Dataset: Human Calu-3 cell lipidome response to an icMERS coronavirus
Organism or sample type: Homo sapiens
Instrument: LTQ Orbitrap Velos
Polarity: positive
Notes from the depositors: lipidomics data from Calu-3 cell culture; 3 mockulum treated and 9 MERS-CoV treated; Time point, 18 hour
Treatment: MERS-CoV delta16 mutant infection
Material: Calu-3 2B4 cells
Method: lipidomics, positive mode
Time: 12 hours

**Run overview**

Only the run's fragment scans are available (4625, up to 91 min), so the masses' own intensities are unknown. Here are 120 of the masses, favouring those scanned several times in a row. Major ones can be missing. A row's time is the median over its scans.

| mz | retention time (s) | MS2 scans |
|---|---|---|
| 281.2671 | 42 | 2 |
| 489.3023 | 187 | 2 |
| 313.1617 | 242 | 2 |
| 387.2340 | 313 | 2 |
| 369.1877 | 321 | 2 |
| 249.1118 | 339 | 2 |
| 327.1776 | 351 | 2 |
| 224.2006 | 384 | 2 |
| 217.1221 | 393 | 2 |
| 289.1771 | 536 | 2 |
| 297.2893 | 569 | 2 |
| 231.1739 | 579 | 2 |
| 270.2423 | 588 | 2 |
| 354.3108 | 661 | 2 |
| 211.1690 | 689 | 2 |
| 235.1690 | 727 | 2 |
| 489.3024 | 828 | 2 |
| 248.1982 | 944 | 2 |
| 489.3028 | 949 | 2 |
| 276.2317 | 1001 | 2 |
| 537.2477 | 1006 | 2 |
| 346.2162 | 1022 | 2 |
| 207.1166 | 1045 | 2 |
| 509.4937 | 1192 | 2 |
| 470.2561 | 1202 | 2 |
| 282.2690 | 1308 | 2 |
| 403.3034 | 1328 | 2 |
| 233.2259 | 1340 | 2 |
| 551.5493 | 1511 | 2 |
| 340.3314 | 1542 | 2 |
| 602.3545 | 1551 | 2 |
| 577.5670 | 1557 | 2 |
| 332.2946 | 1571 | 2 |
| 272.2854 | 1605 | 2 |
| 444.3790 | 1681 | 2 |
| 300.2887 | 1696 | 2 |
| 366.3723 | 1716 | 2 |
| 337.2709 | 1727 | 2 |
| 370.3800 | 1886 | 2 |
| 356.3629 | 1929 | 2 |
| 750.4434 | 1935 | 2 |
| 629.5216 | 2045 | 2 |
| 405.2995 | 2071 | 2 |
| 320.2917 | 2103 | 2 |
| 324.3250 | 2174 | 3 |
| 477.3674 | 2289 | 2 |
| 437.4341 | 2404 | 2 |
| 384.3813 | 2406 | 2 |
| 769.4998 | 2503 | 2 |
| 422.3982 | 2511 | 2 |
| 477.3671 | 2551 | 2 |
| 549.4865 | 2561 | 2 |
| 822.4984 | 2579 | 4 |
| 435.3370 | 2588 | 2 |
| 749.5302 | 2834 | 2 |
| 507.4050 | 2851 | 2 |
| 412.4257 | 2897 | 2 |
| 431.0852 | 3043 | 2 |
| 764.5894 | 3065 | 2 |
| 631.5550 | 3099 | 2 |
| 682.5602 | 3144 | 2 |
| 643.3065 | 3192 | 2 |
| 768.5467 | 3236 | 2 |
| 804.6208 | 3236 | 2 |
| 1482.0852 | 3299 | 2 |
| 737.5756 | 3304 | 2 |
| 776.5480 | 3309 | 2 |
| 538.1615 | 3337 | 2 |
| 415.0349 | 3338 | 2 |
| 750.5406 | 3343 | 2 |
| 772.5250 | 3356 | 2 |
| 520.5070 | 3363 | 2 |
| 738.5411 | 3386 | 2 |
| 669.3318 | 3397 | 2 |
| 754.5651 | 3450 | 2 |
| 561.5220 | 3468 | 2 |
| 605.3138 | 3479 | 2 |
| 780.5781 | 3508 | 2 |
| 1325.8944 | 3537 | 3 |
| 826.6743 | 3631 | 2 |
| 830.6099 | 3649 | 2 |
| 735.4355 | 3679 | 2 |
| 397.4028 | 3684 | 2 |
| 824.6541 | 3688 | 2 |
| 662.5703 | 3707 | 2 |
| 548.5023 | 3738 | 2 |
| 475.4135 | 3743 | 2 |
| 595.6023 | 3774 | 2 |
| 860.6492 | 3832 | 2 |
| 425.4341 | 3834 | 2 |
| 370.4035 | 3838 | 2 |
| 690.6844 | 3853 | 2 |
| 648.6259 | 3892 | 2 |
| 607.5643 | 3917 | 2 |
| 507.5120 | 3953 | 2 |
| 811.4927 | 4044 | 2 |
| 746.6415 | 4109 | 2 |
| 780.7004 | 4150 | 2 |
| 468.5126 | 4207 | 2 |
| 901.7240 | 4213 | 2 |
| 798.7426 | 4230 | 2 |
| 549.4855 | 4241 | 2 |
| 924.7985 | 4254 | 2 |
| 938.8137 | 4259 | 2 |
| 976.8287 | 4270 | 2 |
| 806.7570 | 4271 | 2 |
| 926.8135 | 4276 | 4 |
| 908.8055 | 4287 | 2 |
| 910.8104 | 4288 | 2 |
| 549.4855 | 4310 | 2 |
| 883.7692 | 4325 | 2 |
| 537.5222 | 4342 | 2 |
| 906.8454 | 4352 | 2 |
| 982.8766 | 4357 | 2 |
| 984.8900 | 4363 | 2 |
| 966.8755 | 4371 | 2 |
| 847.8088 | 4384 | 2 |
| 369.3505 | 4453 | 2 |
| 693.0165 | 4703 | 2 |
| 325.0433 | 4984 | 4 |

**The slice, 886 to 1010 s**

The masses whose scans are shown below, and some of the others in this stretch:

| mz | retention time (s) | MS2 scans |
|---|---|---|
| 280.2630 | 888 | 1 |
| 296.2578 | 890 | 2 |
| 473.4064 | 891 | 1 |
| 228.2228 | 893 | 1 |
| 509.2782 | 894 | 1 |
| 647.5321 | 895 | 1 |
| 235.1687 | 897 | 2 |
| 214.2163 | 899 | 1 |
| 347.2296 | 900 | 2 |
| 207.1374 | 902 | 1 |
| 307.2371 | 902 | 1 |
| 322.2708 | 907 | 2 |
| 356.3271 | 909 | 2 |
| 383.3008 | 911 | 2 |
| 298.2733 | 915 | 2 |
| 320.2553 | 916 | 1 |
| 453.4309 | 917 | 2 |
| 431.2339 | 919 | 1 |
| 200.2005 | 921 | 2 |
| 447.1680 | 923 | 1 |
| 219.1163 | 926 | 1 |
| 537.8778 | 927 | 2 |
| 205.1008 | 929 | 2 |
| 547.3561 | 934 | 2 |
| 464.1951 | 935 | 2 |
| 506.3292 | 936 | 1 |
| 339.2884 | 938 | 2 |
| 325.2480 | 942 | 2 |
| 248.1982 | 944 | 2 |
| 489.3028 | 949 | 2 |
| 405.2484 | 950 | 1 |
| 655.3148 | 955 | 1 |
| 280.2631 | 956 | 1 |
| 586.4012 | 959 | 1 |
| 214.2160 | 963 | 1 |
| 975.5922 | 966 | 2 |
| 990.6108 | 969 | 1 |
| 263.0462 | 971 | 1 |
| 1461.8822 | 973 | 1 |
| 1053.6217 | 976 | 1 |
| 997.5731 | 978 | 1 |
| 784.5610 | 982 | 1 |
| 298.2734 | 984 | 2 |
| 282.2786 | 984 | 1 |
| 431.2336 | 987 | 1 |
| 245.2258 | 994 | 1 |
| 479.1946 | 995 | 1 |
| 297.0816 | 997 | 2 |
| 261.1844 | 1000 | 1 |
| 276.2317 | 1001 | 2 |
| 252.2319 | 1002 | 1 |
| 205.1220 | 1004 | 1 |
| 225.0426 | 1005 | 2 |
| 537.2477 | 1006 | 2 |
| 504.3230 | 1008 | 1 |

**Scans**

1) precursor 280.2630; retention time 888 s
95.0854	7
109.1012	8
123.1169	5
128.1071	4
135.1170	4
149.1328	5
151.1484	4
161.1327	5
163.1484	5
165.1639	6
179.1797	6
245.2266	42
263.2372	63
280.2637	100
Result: The ion is C18H34NO+.
Annotated peaks:
- m/z 95.0854 C7H11+
- m/z 109.1012 C8H13+
- m/z 123.1169 C9H15+
- m/z 128.1071 C7H14NO+
- m/z 135.1170 C10H15+
- m/z 149.1328 C11H17+
- m/z 151.1484 C11H19+
- m/z 163.1484 C12H19+
- m/z 165.1639 C12H21+
- m/z 179.1797 C13H23+
- m/z 245.2266 C18H29+ loss of H2O + NH3
- m/z 263.2372 C18H31O+ loss of NH3
- m/z 280.2637 C18H34NO+ (precursor)

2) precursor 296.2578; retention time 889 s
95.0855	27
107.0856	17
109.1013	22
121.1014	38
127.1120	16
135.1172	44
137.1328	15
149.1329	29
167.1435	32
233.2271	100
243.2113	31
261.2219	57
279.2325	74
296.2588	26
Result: The ion is C18H34NO2+.
Annotated peaks:
- m/z 95.0855 C7H11+
- m/z 107.0856 C8H11+
- m/z 109.1013 C8H13+
- m/z 121.1014 C9H13+
- m/z 127.1120 C8H15O+
- m/z 135.1172 C10H15+
- m/z 137.1328 C10H17+
- m/z 149.1329 C11H17+
- m/z 167.1435 C11H19O+
- m/z 233.2271 C17H29+ loss of CH5NO2
- m/z 243.2113 C18H27+ loss of 2 H2O + NH3
- m/z 261.2219 C18H29O+ loss of H2O + NH3
- m/z 279.2325 C18H31O2+ loss of NH3
- m/z 296.2588 C18H34NO2+ (precursor)

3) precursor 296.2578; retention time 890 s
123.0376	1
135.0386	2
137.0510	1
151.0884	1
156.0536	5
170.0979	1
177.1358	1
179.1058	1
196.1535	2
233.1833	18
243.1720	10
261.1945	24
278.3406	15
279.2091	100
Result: Tentative composition C18H34NO2+. Much of the strong signal is not assigned to this ion.

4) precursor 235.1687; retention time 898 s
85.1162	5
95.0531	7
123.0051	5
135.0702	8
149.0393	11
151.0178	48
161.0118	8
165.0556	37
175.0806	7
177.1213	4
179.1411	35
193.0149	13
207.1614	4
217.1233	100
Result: The ion is C15H23O2+. This scan alone may not settle the call. Much of the strong signal is not assigned to this ion.

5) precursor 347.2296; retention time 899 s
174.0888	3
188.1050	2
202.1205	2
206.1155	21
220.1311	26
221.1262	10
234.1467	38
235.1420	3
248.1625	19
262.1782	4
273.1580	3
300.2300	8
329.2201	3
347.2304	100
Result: Tentative composition C18H32N2NaO3+.
Annotated peaks:
- m/z 174.0888 C9H13NNaO+
- m/z 188.1050 C10H15NNaO+
- m/z 202.1205 C11H17NNaO+
- m/z 206.1155 C10H17NNaO2+
- m/z 220.1311 C11H19NNaO2+
- m/z 221.1262 C10H18N2NaO2+
- m/z 234.1467 C12H21NNaO2+
- m/z 235.1420 C11H20N2NaO2+
- m/z 248.1625 C13H23NNaO2+ loss of C5H9NO
- m/z 262.1782 C14H25NNaO2+ loss of C4H7NO
- m/z 273.1580 C14H22N2NaO2+ loss of C4H10O
- m/z 329.2201 C18H30N2NaO2+ loss of H2O
- m/z 347.2304 C18H32N2NaO3+ (precursor)

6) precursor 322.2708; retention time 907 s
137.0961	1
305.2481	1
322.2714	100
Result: Tentative composition C18H37NNaO2+. Another ion of the same compound would help confirm this.

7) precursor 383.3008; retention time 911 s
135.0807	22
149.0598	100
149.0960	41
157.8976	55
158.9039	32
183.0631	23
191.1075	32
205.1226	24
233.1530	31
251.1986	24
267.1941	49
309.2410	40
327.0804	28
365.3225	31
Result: Fragments with one fitting formula: 149.0960 C10H13O+, 135.0807 C9H11O+.

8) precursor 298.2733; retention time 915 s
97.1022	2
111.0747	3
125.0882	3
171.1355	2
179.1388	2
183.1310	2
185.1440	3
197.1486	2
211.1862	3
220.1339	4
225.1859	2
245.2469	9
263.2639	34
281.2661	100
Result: Tentative composition C18H36NO2+. Much of the strong signal is not assigned to this ion.

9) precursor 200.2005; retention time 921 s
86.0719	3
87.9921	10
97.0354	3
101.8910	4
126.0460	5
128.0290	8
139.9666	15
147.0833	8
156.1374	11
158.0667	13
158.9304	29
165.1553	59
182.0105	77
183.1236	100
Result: Tentative composition C12H26NO+. Much of the strong signal is not assigned to this ion.

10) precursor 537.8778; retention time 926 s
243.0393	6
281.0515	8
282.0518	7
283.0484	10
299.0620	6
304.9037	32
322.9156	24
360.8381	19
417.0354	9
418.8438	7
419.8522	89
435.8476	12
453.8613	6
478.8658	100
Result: Likely inorganic or metal-containing ion.

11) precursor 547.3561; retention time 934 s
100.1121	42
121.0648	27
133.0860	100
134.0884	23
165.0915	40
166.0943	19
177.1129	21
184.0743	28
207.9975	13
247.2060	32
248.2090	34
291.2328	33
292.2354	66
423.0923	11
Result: Fragments with one fitting formula: 165.0915 C10H13O2+, 133.0860 C6H13O3+, 121.0648 C8H9O+, 100.1121 C6H14N+. Often a marker: 133.0860 (polyethylene glycol unit); isomers are possible.

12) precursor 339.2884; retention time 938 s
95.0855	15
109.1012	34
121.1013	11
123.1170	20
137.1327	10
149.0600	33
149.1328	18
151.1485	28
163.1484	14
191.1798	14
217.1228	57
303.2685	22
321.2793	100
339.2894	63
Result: The ion is C21H39O3+.
Ranked candidates for C21H38O3 [M+H]+:
- CCCC(C)C1CC2OC(C)(CC2C)C(C)C(C)CC(C)C(=O)O1, p=6%
- 3-hydroxy-2,2,8,14,16-pentamethylcyclohexadecane-1,5-dione, CC1CCCCCC(C)CC(C)C(=O)C(C)(C)C(O)CC(=O)CC1, p=6%
- none of these, p=88%
Annotated peaks:
- m/z 95.0855 C7H11+
- m/z 109.1012 C8H13+
- m/z 121.1013 C9H13+
- m/z 123.1170 C9H15+
- m/z 137.1327 C10H17+
- m/z 149.1328 C11H17+
- m/z 151.1485 C11H19+
- m/z 163.1484 C12H19+
- m/z 191.1798 C14H23+
- m/z 303.2685 C21H35O+ loss of 2 H2O
- m/z 321.2793 C21H37O2+ loss of H2O
- m/z 339.2894 C21H39O3+ (precursor)

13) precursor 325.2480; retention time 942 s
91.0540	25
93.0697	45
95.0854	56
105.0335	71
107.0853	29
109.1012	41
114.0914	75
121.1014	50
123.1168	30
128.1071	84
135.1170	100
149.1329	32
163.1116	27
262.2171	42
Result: Tentative composition C18H33N2O3+. This scan alone may not settle the call.
Annotated peaks:
- m/z 91.0540 C7H7+
- m/z 93.0697 C7H9+
- m/z 95.0854 C7H11+
- m/z 105.0335 C7H5O+
- m/z 107.0853 C8H11+
- m/z 109.1012 C8H13+
- m/z 114.0914 C6H12NO+
- m/z 121.1014 C9H13+
- m/z 123.1168 C9H15+
- m/z 128.1071 C7H14NO+
- m/z 135.1170 C10H15+
- m/z 149.1329 C11H17+
- m/z 163.1116 C11H15O+
- m/z 262.2171 C17H28NO+ loss of CH5NO2

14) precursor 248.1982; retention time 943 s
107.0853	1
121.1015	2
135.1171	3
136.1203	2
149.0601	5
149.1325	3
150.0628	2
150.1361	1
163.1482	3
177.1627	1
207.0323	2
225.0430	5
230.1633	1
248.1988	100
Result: Tentative composition C14H27NNaO+. Another ion of the same compound would help confirm this.

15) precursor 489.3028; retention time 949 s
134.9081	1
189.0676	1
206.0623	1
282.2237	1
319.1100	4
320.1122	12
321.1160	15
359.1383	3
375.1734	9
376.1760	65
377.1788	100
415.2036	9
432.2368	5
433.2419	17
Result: Tentative composition C29H44O4P+. The selected precursor is its M+2 isotope peak.

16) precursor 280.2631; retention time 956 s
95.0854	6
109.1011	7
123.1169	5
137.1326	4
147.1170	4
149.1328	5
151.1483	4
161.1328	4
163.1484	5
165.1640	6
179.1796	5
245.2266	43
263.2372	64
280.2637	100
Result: The ion is C18H34NO+. Likely class: Fatty Acyls.
Annotated peaks:
- m/z 95.0854 C7H11+
- m/z 109.1011 C8H13+
- m/z 123.1169 C9H15+
- m/z 137.1326 C10H17+
- m/z 147.1170 C11H15+
- m/z 149.1328 C11H17+
- m/z 151.1483 C11H19+
- m/z 163.1484 C12H19+
- m/z 165.1640 C12H21+
- m/z 179.1796 C13H23+
- m/z 245.2266 C18H29+ loss of H2O + NH3
- m/z 263.2372 C18H31O+ loss of NH3
- m/z 280.2637 C18H34NO+ (precursor)

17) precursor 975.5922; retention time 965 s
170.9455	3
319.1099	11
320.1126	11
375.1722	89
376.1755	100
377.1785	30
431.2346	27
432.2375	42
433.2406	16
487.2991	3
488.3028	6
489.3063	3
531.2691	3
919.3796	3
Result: Tentative composition C58H87O8P2+. The selected precursor is its M+2 isotope peak.

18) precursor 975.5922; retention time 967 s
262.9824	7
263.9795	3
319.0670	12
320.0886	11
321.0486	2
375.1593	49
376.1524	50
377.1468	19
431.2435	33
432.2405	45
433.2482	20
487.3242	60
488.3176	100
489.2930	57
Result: Tentative composition C58H87O8P2+. The selected precursor is its M+2 isotope peak.

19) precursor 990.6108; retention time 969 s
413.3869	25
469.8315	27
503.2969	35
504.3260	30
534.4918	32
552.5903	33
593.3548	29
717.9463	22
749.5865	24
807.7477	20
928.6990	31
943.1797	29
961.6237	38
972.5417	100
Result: Tentative composition C58H90NO8P2+. Another ion of the same compound would help confirm this. Much of the strong signal is not assigned to this ion.

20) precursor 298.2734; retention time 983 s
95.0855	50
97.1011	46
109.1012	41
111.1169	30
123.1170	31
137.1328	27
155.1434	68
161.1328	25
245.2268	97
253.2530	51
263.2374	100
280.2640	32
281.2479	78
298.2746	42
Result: The ion is C18H36NO2+.
Ranked candidates for C18H35NO2 [M+H]+:
- CCCCCCCCCC(=O)CCCCCCCC(N)=O (in silico), p=13%
- 10-oxooctadecanamide, CCCCCCCCC(=O)CCCCCCCCC(N)=O, p=3%
- none of these, p=84%
Annotated peaks:
- m/z 95.0855 C7H11+
- m/z 97.1011 C7H13+
- m/z 109.1012 C8H13+
- m/z 111.1169 C8H15+
- m/z 123.1170 C9H15+
- m/z 137.1328 C10H17+
- m/z 155.1434 C10H19O+
- m/z 161.1328 C12H17+
- m/z 245.2268 C18H29+ loss of 2 H2O + NH3
- m/z 253.2530 C17H33O+ loss of CH3NO
- m/z 263.2374 C18H31O+ loss of H2O + NH3
- m/z 280.2640 C18H34NO+ loss of H2O
- m/z 281.2479 C18H33O2+ loss of NH3
- m/z 298.2746 C18H36NO2+ (precursor)

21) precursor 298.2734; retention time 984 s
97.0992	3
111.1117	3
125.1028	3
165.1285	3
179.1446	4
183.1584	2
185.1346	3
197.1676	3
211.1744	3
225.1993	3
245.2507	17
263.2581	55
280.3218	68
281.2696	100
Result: The ion is C18H36NO2+. This scan alone may not settle the call.

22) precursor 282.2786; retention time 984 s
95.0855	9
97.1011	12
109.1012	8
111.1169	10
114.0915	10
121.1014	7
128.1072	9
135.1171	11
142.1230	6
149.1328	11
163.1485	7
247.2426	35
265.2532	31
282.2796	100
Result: [M+H]+ of FA 18:1 amide, C18H35NO; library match, given at the level the spectrum supports.
Annotated peaks:
- m/z 95.0855 C7H11+
- m/z 97.1011 C7H13+
- m/z 109.1012 C8H13+
- m/z 111.1169 C8H15+
- m/z 114.0915 C6H12NO+
- m/z 121.1014 C9H13+
- m/z 128.1072 C7H14NO+
- m/z 135.1171 C10H15+
- m/z 142.1230 C8H16NO+
- m/z 149.1328 C11H17+
- m/z 247.2426 C18H31+ loss of H2O + NH3
- m/z 265.2532 C18H33O+ loss of NH3
- m/z 282.2796 C18H36NO+ (precursor)

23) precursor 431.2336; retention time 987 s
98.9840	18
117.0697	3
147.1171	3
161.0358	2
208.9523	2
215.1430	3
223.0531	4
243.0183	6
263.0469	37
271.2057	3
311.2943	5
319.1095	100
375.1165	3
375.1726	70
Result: Losses from the precursor: C4H8 to 375.1726. Ranked ion formulas (unconfirmed): C25H36O4P+, score 0.31.

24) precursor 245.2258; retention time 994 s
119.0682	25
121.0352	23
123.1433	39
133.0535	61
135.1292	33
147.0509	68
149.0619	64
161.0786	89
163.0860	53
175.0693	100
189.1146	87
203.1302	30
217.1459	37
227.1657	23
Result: The ion is C18H29+. This scan alone may not settle the call. Much of the strong signal is not assigned to this ion.

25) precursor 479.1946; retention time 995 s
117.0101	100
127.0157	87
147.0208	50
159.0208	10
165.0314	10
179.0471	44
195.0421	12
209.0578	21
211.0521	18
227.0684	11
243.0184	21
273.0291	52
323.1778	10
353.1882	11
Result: Likely formula C21H36O8P2 ([M+H]+, ion C21H37O8P2+).
Ranked candidates for C21H36O8P2 [M+H]+:
- COP(=O)(OC)OCC1(CO)COP(Oc2ccc(C(C)(C)C)cc2C(C)(C)C)OC1 (in silico), p=13%
- none of these, p=87%
Annotated peaks:
- m/z 127.0157 C2H8O4P+
- m/z 147.0208 C5H8O3P+
- m/z 159.0208 C6H8O3P+
- m/z 165.0314 C5H10O4P+
- m/z 179.0471 C6H12O4P+
- m/z 195.0421 C6H12O5P+
- m/z 209.0578 C7H14O5P+
- m/z 211.0521 C10H12O3P+
- m/z 243.0184 C6H13O6P2+
- m/z 273.0291 C7H15O7P2+
- m/z 323.1778 C18H28O3P+
- m/z 353.1882 C19H30O4P+

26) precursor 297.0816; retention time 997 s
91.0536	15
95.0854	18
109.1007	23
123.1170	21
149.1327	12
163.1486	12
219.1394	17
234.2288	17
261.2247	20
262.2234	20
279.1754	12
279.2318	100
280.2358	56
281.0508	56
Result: Fragments with one fitting formula: 95.0854 C7H11+.

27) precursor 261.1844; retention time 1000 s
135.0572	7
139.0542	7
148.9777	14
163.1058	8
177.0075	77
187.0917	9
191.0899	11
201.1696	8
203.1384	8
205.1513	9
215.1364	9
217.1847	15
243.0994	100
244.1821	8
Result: Tentative composition C17H25O2+. This scan alone may not settle the call. Much of the strong signal is not assigned to this ion.

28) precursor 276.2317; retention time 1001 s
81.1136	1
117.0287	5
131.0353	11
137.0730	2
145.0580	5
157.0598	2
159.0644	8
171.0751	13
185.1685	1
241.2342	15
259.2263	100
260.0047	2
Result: The ion is C18H30NO+. This scan alone may not settle the call. Much of the strong signal is not assigned to this ion.

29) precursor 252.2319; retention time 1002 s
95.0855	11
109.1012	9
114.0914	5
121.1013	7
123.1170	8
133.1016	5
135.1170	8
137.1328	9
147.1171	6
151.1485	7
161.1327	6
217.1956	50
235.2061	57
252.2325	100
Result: The ion is C16H30NO+.
Annotated peaks:
- m/z 95.0855 C7H11+
- m/z 109.1012 C8H13+
- m/z 114.0914 C6H12NO+
- m/z 121.1013 C9H13+
- m/z 123.1170 C9H15+
- m/z 133.1016 C10H13+
- m/z 135.1170 C10H15+
- m/z 137.1328 C10H17+
- m/z 151.1485 C11H19+
- m/z 217.1956 C16H25+ loss of H2O + NH3
- m/z 235.2061 C16H27O+ loss of NH3
- m/z 252.2325 C16H30NO+ (precursor)

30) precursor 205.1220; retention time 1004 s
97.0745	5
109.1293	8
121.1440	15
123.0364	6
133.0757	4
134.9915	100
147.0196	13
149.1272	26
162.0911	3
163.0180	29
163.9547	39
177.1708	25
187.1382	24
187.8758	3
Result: The ion is C13H17O2+. This scan alone may not settle the call. Much of the strong signal is not assigned to this ion.

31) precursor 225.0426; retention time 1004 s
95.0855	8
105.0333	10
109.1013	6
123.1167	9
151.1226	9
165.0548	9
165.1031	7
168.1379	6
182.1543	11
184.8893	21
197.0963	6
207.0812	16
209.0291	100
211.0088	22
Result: Unassigned.

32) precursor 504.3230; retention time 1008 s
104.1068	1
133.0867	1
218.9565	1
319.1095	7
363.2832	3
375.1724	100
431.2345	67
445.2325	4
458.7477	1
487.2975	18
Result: Tentative composition C29H47NO4P+.
Ranked candidates for C29H43O4P [M+NH4]+:
- CC(C)(C)c1cc2c(c(C(C)(C)C)c1)OP(=O)(O)Oc1c(cc(C(C)(C)C)cc1C(C)(C)C)C2, p=47%
- none of these, p=53%
Annotated peaks:
- m/z 319.1095 C17H20O4P+
- m/z 375.1724 C21H28O4P+
- m/z 431.2345 C25H36O4P+ loss of C4H11N
- m/z 487.2975 C29H44O4P+ loss of NH3

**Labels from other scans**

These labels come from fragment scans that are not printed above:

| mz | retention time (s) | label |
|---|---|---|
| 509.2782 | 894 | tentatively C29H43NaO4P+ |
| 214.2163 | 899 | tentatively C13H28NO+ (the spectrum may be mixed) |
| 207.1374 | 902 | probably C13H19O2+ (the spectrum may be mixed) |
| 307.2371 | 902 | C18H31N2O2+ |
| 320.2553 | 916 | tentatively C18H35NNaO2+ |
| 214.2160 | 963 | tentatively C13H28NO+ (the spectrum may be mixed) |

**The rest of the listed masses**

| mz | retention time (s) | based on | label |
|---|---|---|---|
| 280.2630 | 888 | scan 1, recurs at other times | C18H34NO+ (perhaps background, or a peak's tail) |
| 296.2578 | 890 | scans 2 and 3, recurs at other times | C18H34NO2+ (perhaps background, or a peak's tail) |
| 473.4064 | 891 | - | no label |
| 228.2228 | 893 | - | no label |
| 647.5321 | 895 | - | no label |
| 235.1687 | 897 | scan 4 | probably C15H23O2+ (the spectrum may be mixed) |
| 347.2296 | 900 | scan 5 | tentatively C18H32N2NaO3+ |
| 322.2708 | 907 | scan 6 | tentatively C18H37NNaO2+ |
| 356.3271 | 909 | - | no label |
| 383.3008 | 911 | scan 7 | no label |
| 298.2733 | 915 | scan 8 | tentatively C18H36NO2+ (the spectrum may be mixed) |
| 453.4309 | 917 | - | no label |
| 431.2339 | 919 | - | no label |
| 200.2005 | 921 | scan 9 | tentatively C12H26NO+ (the spectrum may be mixed) |
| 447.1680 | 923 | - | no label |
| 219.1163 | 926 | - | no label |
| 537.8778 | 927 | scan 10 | probably an inorganic or metal-containing ion |
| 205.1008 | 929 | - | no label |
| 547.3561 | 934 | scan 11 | no label |
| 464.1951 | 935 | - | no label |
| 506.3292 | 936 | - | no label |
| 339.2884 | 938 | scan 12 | C21H39O3+ |
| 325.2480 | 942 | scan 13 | tentatively C18H33N2O3+ |
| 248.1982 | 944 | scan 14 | tentatively C14H27NNaO+ |
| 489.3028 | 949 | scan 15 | perhaps an isotope peak of C29H44O4P+ |
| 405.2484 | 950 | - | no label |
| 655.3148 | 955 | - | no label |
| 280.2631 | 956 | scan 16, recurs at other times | C18H34NO+ (perhaps background, or a peak's tail) |
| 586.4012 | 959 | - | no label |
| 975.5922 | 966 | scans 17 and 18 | perhaps an isotope peak of C58H87O8P2+ |
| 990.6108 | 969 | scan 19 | tentatively C58H90NO8P2+ (the spectrum may be mixed) |
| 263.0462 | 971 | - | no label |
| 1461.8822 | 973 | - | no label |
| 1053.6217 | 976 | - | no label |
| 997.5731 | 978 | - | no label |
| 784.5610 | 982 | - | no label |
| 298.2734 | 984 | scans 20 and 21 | C18H36NO2+ |
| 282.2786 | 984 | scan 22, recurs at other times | putatively FA 18:1 amide, C18H35NO [M+H]+, usually a lab contaminant (perhaps background, or a peak's tail) |
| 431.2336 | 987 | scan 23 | no label |
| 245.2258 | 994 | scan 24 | probably C18H29+ (the spectrum may be mixed) |
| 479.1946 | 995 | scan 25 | probably C21H36O8P2 [M+H]+ |
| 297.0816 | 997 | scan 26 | no label |
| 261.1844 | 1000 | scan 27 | tentatively C17H25O2+ (the spectrum may be mixed) |
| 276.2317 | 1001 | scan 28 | probably C18H30NO+ (the spectrum may be mixed) |
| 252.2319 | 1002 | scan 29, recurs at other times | C16H30NO+ (perhaps background, or a peak's tail) |
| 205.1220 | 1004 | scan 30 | probably C13H17O2+ (the spectrum may be mixed) |
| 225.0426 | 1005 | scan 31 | no label |
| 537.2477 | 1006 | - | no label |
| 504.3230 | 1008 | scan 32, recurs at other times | tentatively C29H47NO4P+ (perhaps background, or a peak's tail) |